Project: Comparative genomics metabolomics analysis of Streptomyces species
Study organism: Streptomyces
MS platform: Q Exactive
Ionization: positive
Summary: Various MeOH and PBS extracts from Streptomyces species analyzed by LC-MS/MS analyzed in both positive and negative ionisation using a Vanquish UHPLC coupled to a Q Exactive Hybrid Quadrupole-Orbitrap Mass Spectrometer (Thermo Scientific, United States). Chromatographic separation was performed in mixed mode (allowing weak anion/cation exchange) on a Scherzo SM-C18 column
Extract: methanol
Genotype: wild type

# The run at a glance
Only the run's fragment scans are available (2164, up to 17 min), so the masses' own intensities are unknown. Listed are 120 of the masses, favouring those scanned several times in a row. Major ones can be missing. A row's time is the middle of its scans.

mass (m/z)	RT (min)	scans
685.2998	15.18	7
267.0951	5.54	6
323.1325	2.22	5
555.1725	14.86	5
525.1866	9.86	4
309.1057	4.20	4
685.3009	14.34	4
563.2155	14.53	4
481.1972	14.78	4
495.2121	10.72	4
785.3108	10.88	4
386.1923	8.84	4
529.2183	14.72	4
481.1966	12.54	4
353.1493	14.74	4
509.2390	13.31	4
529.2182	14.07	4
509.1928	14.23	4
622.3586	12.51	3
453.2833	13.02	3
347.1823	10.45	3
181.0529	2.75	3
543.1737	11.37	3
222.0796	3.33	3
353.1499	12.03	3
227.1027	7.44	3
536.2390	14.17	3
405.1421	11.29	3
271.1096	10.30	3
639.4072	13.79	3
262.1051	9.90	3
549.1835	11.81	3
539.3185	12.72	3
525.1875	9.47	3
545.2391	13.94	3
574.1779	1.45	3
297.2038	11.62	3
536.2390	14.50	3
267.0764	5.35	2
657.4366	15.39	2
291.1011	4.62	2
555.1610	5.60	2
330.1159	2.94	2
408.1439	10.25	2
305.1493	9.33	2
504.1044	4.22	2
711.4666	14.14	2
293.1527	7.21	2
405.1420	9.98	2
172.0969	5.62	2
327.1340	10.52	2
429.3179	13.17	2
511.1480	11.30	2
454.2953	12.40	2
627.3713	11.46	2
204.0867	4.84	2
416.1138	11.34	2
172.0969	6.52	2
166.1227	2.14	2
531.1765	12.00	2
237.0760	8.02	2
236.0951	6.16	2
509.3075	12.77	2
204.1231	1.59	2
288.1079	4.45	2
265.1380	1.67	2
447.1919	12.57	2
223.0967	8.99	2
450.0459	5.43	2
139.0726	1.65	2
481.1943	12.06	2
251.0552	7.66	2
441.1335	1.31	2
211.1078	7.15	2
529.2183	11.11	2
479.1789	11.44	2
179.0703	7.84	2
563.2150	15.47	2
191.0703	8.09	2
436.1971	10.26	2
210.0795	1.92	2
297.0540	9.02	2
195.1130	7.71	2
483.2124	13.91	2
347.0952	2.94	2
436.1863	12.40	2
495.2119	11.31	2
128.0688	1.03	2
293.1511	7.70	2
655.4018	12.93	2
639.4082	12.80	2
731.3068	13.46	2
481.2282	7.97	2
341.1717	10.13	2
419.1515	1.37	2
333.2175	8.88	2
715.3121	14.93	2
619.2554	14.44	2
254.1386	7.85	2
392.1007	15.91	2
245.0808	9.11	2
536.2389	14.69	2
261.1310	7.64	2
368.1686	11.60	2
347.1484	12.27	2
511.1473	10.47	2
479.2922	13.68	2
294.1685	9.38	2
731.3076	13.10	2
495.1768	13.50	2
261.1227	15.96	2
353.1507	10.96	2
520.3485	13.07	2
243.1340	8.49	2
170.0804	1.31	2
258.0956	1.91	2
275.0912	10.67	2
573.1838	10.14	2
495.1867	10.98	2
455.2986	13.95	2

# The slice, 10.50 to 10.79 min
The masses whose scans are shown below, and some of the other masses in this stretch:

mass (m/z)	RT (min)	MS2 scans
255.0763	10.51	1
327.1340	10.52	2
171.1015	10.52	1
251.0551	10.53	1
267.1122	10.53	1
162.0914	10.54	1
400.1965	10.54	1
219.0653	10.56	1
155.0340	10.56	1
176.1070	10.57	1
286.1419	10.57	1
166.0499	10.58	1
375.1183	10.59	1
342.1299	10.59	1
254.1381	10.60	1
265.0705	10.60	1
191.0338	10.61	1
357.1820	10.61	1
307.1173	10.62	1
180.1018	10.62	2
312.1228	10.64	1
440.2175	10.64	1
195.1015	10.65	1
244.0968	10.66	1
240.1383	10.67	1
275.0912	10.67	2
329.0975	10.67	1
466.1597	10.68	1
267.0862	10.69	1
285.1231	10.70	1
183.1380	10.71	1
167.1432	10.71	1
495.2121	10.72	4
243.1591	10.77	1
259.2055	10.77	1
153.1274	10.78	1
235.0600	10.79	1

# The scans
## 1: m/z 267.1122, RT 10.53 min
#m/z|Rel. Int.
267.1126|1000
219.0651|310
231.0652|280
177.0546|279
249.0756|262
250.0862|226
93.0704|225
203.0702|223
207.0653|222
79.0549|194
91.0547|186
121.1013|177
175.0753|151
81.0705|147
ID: Tentative composition C16H15N2O2+. This scan alone may not settle the call.

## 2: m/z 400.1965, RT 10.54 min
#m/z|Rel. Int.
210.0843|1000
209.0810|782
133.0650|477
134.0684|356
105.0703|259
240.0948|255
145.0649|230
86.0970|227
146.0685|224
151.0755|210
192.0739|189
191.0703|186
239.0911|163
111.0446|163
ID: Tentative composition C19H30NO8+. This ion alone may not settle the call. Estimated probability 0.69.
Annotated peaks:
- 239.0911 = C12H15O5+
- 209.0810 = C11H13O4+
- 191.0703 = C11H11O3+
- 151.0755 = C9H11O2+
- 145.0649 = C10H9O+
- 133.0650 = C9H9O+
- 111.0446 = C6H7O2+
- 105.0703 = C8H9+
- 86.0970 = C5H12N+

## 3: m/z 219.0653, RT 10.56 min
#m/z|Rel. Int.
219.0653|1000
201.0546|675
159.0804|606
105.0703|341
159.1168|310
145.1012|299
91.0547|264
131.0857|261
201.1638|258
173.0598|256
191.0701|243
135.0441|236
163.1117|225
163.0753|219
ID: Level 4: C12H11O4+.
Annotated peaks:
- 219.0653 = C12H11O4+ (precursor)
- 201.0546 = C12H9O3+ loss of H2O
- 191.0701 = C11H11O3+ loss of CO
- 173.0598 = C11H9O2+ loss of CH2O2
- 163.0753 = C10H11O2+ loss of C2O2
- 135.0441 = C8H7O2+ loss of C4H4O2
- 131.0857 = C10H11+ loss of C2O4
- 105.0703 = C8H9+
- 91.0547 = C7H7+

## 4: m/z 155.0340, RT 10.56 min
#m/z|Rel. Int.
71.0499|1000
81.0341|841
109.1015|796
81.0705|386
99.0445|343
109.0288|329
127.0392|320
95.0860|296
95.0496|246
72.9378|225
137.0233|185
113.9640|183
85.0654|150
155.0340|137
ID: Ion C7H7O4+, likely [M+H]+ of C7H6O4; structure open. Estimated probability 0.76.
Annotated peaks:
- 155.0340 = C7H7O4+ (precursor)
- 137.0233 = C7H5O3+ loss of H2O
- 127.0392 = C6H7O3+ loss of CO
- 109.0288 = C6H5O2+ loss of CH2O2
- 99.0445 = C5H7O2+ loss of C2O2
- 81.0341 = C5H5O+ loss of C2H2O3
- 71.0499 = C4H7O+ loss of C3O3

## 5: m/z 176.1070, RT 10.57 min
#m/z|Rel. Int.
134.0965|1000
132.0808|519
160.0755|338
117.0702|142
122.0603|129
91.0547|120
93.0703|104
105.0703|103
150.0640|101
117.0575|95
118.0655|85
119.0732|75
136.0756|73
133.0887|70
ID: The ion is C11H14NO+. Estimated probability 1.00.
Annotated peaks:
- 160.0755 = C10H10NO+ loss of CH4
- 136.0756 = C8H10NO+ loss of C3H4
- 134.0965 = C9H12N+ loss of C2H2O
- 132.0808 = C9H10N+ loss of C2H4O
- 122.0603 = C7H8NO+ loss of C4H6
- 118.0655 = C8H8N+ loss of C3H6O
- 117.0702 = C9H9+ loss of C2H5NO
- 105.0703 = C8H9+ loss of C3H5NO
- 93.0703 = C7H9+ loss of C4H5NO
- 91.0547 = C7H7+ loss of C4H7NO

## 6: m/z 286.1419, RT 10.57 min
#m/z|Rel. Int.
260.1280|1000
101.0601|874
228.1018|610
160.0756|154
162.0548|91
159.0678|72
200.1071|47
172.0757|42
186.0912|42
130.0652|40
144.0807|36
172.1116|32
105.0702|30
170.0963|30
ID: Tentative composition C15H21NNaO3+. This ion alone may not settle the call.

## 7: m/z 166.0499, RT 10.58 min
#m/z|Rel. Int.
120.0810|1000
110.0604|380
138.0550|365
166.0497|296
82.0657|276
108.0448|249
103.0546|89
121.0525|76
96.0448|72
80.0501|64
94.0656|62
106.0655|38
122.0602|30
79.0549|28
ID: The ion is C8H8NO3+. Estimated probability 1.00.
Annotated peaks:
- 166.0497 = C8H8NO3+ (precursor)
- 138.0550 = C7H8NO2+ loss of CO
- 110.0604 = C6H8NO+ loss of C2O2
- 108.0448 = C6H6NO+ loss of C2H2O2
- 96.0448 = C5H6NO+ loss of C3H2O2
- 94.0656 = C6H8N+ loss of C2O3
- 82.0657 = C5H8N+ loss of C3O3
- 80.0501 = C5H6N+ loss of C3H2O3

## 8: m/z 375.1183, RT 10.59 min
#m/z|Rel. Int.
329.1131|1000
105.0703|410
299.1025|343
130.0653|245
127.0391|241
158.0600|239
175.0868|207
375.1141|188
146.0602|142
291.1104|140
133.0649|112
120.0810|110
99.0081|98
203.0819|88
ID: Tentative composition C18H19N2O7+. Estimated probability 0.69.
Annotated peaks:
- 329.1131 = C17H17N2O5+ loss of CH2O2
- 299.1025 = C16H15N2O4+ loss of C2H4O3
- 291.1104 = C15H17NO5+•
- 203.0819 = C11H11N2O2+
- 175.0868 = C10H11N2O+
- 158.0600 = C10H8NO+
- 146.0602 = C9H8NO+
- 133.0649 = C9H9O+
- 130.0653 = C9H8N+
- 127.0391 = C6H7O3+
- 120.0810 = C8H10N+
- 105.0703 = C8H9+
- 99.0081 = C4H3O3+

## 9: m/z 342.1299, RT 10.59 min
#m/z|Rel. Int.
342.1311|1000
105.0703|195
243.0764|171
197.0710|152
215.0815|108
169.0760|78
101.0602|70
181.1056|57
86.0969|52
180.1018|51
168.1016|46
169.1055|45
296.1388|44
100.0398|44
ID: Fragments with one fitting formula: 105.0703 C8H9+, 101.0602 C5H9O2+, 100.0398 C4H6NO2+, 86.0969 C5H12N+. Ranked ion formulas (unconfirmed): C14H20N3O7+ 0.38. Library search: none.

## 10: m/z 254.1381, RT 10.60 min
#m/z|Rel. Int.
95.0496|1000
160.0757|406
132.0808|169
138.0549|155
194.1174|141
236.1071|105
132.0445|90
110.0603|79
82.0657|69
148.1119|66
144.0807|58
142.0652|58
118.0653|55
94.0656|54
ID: Ion C13H20NO4+, likely [M+H]+ of C13H19NO4; structure open. This scan alone may not settle the call. Estimated probability 0.79.
Annotated peaks:
- 194.1174 = C11H16NO2+ loss of C2H4O2
- 160.0757 = C10H10NO+
- 148.1119 = C10H14N+
- 144.0807 = C10H10N+
- 142.0652 = C10H8N+
- 138.0549 = C7H8NO2+
- 132.0808 = C9H10N+
- 132.0445 = C8H6NO+
- 118.0653 = C8H8N+
- 110.0603 = C6H8NO+
- 95.0496 = C6H7O+
- 94.0656 = C6H8N+
- 82.0657 = C5H8N+

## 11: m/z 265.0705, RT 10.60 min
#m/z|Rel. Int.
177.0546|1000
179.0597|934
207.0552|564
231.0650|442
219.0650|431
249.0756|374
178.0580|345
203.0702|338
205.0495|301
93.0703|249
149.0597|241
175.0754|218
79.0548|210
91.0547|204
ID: Neutral losses: CH2O2 to 219.0650, C2H4O2 to 205.0495. Fragments with one fitting formula: 93.0703 C7H9+, 91.0547 C7H7+, 79.0548 C6H7+. No formula scored well. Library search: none.

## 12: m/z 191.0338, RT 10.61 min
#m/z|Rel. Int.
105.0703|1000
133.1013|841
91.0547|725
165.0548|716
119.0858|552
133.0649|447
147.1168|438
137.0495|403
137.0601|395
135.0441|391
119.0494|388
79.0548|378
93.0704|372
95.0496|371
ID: Fragments with one fitting formula: 95.0496 C6H7O+, 91.0547 C7H7+, 79.0548 C6H7+. No formula scored well. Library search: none.

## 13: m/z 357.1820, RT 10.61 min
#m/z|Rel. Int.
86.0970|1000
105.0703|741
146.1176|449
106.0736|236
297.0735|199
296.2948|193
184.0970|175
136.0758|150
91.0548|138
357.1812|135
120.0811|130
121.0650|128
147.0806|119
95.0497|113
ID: Fragments with one fitting formula: 147.0806 C10H11O+, 146.1176 C7H16NO2+, 136.0758 C8H10NO+, 121.0650 C8H9O+, 120.0811 C8H10N+, 105.0703 C8H9+, 95.0497 C6H7O+, 91.0548 C7H7+, 86.0970 C5H12N+. Ranked ion formulas (unconfirmed): C20H25N2O4+ 0.12. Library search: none.

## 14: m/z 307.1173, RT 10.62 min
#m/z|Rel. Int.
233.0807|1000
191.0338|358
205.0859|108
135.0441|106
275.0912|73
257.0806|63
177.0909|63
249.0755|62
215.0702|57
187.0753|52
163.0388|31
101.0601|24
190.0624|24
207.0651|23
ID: Ion C16H19O6+, likely [M+H]+ of C16H18O6; structure open. Estimated probability 0.92. Class: Isocoumarins and derivatives.
Annotated peaks:
- 275.0912 = C15H15O5+ loss of CH4O
- 257.0806 = C15H13O4+
- 249.0755 = C13H13O5+ loss of C3H6O
- 233.0807 = C13H13O4+ loss of C3H6O2
- 215.0702 = C13H11O3+ loss of C3H8O3
- 205.0859 = C12H13O3+
- 191.0338 = C10H7O4+
- 187.0753 = C12H11O2+
- 177.0909 = C11H13O2+
- 135.0441 = C8H7O2+

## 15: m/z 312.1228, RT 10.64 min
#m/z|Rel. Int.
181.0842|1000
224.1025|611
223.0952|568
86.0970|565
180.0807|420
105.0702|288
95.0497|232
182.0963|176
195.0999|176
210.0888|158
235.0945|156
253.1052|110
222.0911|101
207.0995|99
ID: Tentative composition C18H18NO4+.

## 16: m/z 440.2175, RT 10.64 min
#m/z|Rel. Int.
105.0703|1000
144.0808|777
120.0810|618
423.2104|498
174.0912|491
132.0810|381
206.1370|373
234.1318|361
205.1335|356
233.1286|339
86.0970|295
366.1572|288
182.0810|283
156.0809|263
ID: Fragments with one fitting formula: 156.0809 C11H10N+, 144.0808 C10H10N+, 132.0810 C9H10N+, 120.0810 C8H10N+, 105.0703 C8H9+, 86.0970 C5H12N+. No formula scored well. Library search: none.

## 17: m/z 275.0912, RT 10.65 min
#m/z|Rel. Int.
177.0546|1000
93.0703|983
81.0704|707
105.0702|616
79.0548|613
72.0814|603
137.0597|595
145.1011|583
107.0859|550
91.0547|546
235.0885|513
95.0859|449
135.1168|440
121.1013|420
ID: Tentative composition C15H15O5+. Estimated probability 0.85.
Annotated peaks:
- 177.0546 = C10H9O3+ loss of C5H6O2
- 145.1011 = C11H13+
- 137.0597 = C8H9O2+
- 107.0859 = C8H11+
- 105.0702 = C8H9+
- 95.0859 = C7H11+
- 93.0703 = C7H9+
- 91.0547 = C7H7+
- 81.0704 = C6H9+
- 79.0548 = C6H7+

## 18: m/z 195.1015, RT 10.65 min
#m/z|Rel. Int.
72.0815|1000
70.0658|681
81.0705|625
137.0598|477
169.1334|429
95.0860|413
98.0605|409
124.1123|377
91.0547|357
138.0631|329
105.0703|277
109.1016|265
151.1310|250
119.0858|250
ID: Neutral losses: C3H2O3 to 109.1016. Fragments with one fitting formula: 119.0858 C9H11+, 109.1016 C8H13+, 105.0703 C8H9+, 95.0860 C7H11+, 91.0547 C7H7+, 81.0705 C6H9+. No formula scored well. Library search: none.

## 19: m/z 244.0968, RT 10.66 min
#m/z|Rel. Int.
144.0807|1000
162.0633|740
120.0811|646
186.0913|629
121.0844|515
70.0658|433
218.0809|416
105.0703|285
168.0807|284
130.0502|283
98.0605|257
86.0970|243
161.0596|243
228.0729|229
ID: Tentative composition C14H14NO3+. This ion alone may not settle the call. Estimated probability 0.72.
Annotated peaks:
- 218.0809 = C12H12NO3+ loss of C2H2
- 186.0913 = C12H12NO+ loss of C2H2O2
- 168.0807 = C12H10N+ loss of C2H4O3
- 161.0596 = C10H9O2+ loss of C4H5NO
- 144.0807 = C10H10N+
- 130.0502 = C5H8NO3+
- 120.0811 = C8H10N+
- 105.0703 = C8H9+
- 98.0605 = C5H8NO+
- 70.0658 = C4H8N+

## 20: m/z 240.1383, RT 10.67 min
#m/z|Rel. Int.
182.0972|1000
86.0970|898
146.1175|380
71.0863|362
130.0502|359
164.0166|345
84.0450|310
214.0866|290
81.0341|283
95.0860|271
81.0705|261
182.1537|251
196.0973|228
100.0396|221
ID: Tentative composition C16H18NO+. Estimated probability 0.58.
Annotated peaks:
- 182.0972 = C13H12N+ loss of C3H6O
- 95.0860 = C7H11+
- 86.0970 = C5H12N+
- 84.0450 = C4H6NO+
- 81.0705 = C6H9+
- 81.0341 = C5H5O+
- 71.0863 = C5H11+

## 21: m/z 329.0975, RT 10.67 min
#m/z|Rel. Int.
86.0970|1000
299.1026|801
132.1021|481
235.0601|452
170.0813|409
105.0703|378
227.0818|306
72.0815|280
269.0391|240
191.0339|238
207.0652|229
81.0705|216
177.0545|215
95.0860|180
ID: Fragments with one fitting formula: 170.0813 C8H12NO3+, 132.1021 C6H14NO2+, 105.0703 C8H9+, 95.0860 C7H11+, 86.0970 C5H12N+, 81.0705 C6H9+. No formula scored well. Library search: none.

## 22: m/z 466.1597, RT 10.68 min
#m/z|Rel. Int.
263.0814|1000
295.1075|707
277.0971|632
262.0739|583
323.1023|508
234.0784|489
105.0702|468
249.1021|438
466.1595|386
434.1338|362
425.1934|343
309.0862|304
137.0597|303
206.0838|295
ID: Neutral losses: CH4O to 434.1338, C8H13NO5 to 263.0814. Fragments with one fitting formula: 105.0702 C8H9+. No formula scored well. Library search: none.

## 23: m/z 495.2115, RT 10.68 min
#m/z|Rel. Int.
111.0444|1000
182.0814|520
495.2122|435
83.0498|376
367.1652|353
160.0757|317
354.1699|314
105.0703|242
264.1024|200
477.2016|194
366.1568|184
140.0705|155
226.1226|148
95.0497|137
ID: Tentative composition C27H31N2O7+. This scan alone may not settle the call. Estimated probability 0.76.
Annotated peaks:
- 495.2122 = C27H31N2O7+ (precursor)
- 367.1652 = C21H23N2O4+
- 366.1568 = C18H24NO7+
- 354.1699 = C21H24NO4+
- 264.1024 = C17H14NO2+
- 226.1226 = C15H16NO+
- 182.0814 = C9H12NO3+
- 160.0757 = C10H10NO+
- 140.0705 = C7H10NO2+
- 111.0444 = C6H7O2+
- 105.0703 = C8H9+
- 95.0497 = C6H7O+
- 83.0498 = C5H7O+

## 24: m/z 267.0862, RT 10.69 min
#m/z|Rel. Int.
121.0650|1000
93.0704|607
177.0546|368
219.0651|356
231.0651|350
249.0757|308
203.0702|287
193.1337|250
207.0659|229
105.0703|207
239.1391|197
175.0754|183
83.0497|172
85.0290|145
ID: Formula only (level 4): ion C13H15O6+; adduct uncertain.
Annotated peaks:
- 249.0757 = C13H13O5+ loss of H2O
- 231.0651 = C13H11O4+ loss of 2 H2O
- 219.0651 = C12H11O4+ loss of CH4O2
- 207.0659 = C11H11O4+ loss of C2H4O2
- 203.0702 = C12H11O3+ loss of CH2O2 + H2O
- 177.0546 = C10H9O3+ loss of C3H6O3
- 175.0754 = C11H11O2+ loss of C2H4O4
- 121.0650 = C8H9O+
- 105.0703 = C8H9+
- 93.0704 = C7H9+
- 85.0290 = C4H5O2+
- 83.0497 = C5H7O+

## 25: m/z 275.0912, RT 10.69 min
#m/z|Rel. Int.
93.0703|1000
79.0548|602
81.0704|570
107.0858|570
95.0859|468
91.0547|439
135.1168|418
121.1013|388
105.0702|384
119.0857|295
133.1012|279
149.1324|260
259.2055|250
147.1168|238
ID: Tentative composition C15H15O5+. Estimated probability 0.85.
Annotated peaks:
- 119.0857 = C9H11+
- 107.0858 = C8H11+
- 105.0702 = C8H9+
- 95.0859 = C7H11+
- 93.0703 = C7H9+
- 91.0547 = C7H7+
- 81.0704 = C6H9+
- 79.0548 = C6H7+

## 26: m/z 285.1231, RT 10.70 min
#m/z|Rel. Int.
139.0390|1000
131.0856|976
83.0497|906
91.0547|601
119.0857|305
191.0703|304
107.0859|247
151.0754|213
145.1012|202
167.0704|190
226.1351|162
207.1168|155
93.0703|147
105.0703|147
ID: Tentative composition C16H17N2O3+. This ion alone may not settle the call. Estimated probability 0.82.
Annotated peaks:
- 191.0703 = C11H11O3+ loss of C5H6N2
- 167.0704 = C9H11O3+
- 151.0754 = C9H11O2+
- 145.1012 = C11H13+
- 139.0390 = C7H7O3+
- 131.0856 = C10H11+
- 119.0857 = C9H11+
- 107.0859 = C8H11+
- 105.0703 = C8H9+
- 93.0703 = C7H9+
- 91.0547 = C7H7+
- 83.0497 = C5H7O+

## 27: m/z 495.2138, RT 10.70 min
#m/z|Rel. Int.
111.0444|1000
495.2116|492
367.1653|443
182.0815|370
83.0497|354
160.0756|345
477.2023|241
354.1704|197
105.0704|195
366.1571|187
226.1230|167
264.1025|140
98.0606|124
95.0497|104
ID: Tentative composition C27H31N2O7+. This scan alone may not settle the call. Estimated probability 0.81.
Annotated peaks:
- 495.2116 = C27H31N2O7+ (precursor)
- 477.2023 = C27H29N2O6+ loss of H2O
- 367.1653 = C21H23N2O4+
- 354.1704 = C21H24NO4+
- 264.1025 = C17H14NO2+
- 226.1230 = C15H16NO+
- 182.0815 = C9H12NO3+
- 160.0756 = C10H10NO+
- 111.0444 = C6H7O2+
- 105.0704 = C8H9+
- 98.0606 = C5H8NO+
- 95.0497 = C6H7O+
- 83.0497 = C5H7O+

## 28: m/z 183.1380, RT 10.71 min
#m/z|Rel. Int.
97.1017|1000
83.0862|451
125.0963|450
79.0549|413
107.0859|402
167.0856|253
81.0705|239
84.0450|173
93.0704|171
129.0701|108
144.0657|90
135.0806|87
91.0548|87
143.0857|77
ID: The ion is C11H19O2+. Estimated probability 1.00.
Annotated peaks:
- 135.0806 = C9H11O+
- 125.0963 = C8H13O+ loss of C3H6O
- 107.0859 = C8H11+ loss of C3H8O2
- 97.1017 = C7H13+ loss of C4H6O2
- 93.0704 = C7H9+ loss of C4H10O2
- 91.0548 = C7H7+
- 83.0862 = C6H11+
- 81.0705 = C6H9+
- 79.0549 = C6H7+

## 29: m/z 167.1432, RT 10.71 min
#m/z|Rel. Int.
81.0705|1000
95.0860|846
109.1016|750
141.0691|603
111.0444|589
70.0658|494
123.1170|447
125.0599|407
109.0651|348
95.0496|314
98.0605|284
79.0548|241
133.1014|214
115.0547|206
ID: Fragments with one fitting formula: 123.1170 C9H15+, 109.1016 C8H13+, 109.0651 C7H9O+, 95.0860 C7H11+, 95.0496 C6H7O+, 81.0705 C6H9+, 79.0548 C6H7+. No formula scored well. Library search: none.

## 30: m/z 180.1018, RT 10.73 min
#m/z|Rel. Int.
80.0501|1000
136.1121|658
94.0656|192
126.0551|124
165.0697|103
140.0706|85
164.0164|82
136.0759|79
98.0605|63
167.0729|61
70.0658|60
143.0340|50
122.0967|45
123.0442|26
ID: Tentative composition C10H14NO2+. Estimated probability 0.56.
Annotated peaks:
- 140.0706 = C7H10NO2+ loss of C3H4
- 136.1121 = C9H14N+ loss of CO2
- 136.0759 = C8H10NO+ loss of C2H4O
- 126.0551 = C6H8NO2+ loss of C4H6
- 122.0967 = C8H12N+ loss of C2H2O2
- 98.0605 = C5H8NO+ loss of C5H6O
- 94.0656 = C6H8N+ loss of C4H6O2
- 80.0501 = C5H6N+
- 70.0658 = C4H8N+

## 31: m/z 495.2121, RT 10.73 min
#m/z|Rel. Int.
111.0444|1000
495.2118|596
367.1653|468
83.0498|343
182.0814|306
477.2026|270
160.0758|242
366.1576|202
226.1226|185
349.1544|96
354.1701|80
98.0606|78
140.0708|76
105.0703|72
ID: The ion is C27H31N2O7+. This scan alone may not settle the call. Estimated probability 0.95.
Annotated peaks:
- 495.2118 = C27H31N2O7+ (precursor)
- 477.2026 = C27H29N2O6+ loss of H2O
- 367.1653 = C21H23N2O4+
- 366.1576 = C21H22N2O4+•
- 354.1701 = C21H24NO4+
- 226.1226 = C15H16NO+
- 182.0814 = C9H12NO3+
- 160.0758 = C10H10NO+
- 140.0708 = C7H10NO2+
- 111.0444 = C6H7O2+
- 105.0703 = C8H9+
- 98.0606 = C5H8NO+
- 83.0498 = C5H7O+

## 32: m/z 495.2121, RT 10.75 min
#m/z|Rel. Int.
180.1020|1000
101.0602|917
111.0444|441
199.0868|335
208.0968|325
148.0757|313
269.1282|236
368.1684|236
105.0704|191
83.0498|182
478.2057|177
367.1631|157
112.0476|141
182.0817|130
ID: The ion is C27H31N2O7+. This scan alone may not settle the call. Estimated probability 0.94.
Annotated peaks:
- 367.1631 = C18H25NO7+•
- 269.1282 = C16H17N2O2+
- 208.0968 = C11H14NO3+
- 199.0868 = C12H11N2O+
- 182.0817 = C9H12NO3+
- 180.1020 = C10H14NO2+
- 148.0757 = C9H10NO+
- 111.0444 = C6H7O2+
- 105.0704 = C8H9+
- 101.0602 = C5H9O2+
- 83.0498 = C5H7O+

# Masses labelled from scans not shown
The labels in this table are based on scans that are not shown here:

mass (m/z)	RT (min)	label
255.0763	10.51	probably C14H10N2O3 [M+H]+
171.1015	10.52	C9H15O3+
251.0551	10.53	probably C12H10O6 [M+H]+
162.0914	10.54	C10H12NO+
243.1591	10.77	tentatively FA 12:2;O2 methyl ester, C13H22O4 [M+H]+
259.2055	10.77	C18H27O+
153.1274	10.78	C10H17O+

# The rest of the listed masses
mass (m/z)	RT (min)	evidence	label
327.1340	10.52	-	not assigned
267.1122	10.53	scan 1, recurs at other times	tentatively C16H15N2O2+ (perhaps background, or a peak's tail)
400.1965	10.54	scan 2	tentatively C19H30NO8+
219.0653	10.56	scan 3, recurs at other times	C12H11O4+ (perhaps background, or a peak's tail)
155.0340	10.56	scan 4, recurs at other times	probably C7H6O4 [M+H]+ (perhaps background, or a peak's tail)
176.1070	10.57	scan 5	C11H14NO+
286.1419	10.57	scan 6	tentatively C15H21NNaO3+
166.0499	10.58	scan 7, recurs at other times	C8H8NO3+ (perhaps background, or a peak's tail)
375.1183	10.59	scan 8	tentatively C18H19N2O7+
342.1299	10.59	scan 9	not assigned
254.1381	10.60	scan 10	probably C13H19NO4 [M+H]+
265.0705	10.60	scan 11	not assigned
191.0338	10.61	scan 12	not assigned
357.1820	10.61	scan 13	not assigned
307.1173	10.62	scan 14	probably C16H18O6 [M+H]+
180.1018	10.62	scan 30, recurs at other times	tentatively C10H14NO2+ (perhaps background, or a peak's tail)
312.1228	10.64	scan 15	tentatively C18H18NO4+
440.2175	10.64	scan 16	not assigned
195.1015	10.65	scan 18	not assigned
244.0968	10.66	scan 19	tentatively C14H14NO3+
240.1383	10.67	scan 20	tentatively C16H18NO+
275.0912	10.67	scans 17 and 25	tentatively C15H15O5+
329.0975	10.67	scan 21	not assigned
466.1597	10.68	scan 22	not assigned
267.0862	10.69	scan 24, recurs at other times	C13H15O6+ (perhaps background, or a peak's tail)
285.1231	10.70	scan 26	tentatively C16H17N2O3+
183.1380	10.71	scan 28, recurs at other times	C11H19O2+ (perhaps background, or a peak's tail)
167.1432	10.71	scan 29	not assigned
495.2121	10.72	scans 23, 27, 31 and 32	tentatively C27H31N2O7+
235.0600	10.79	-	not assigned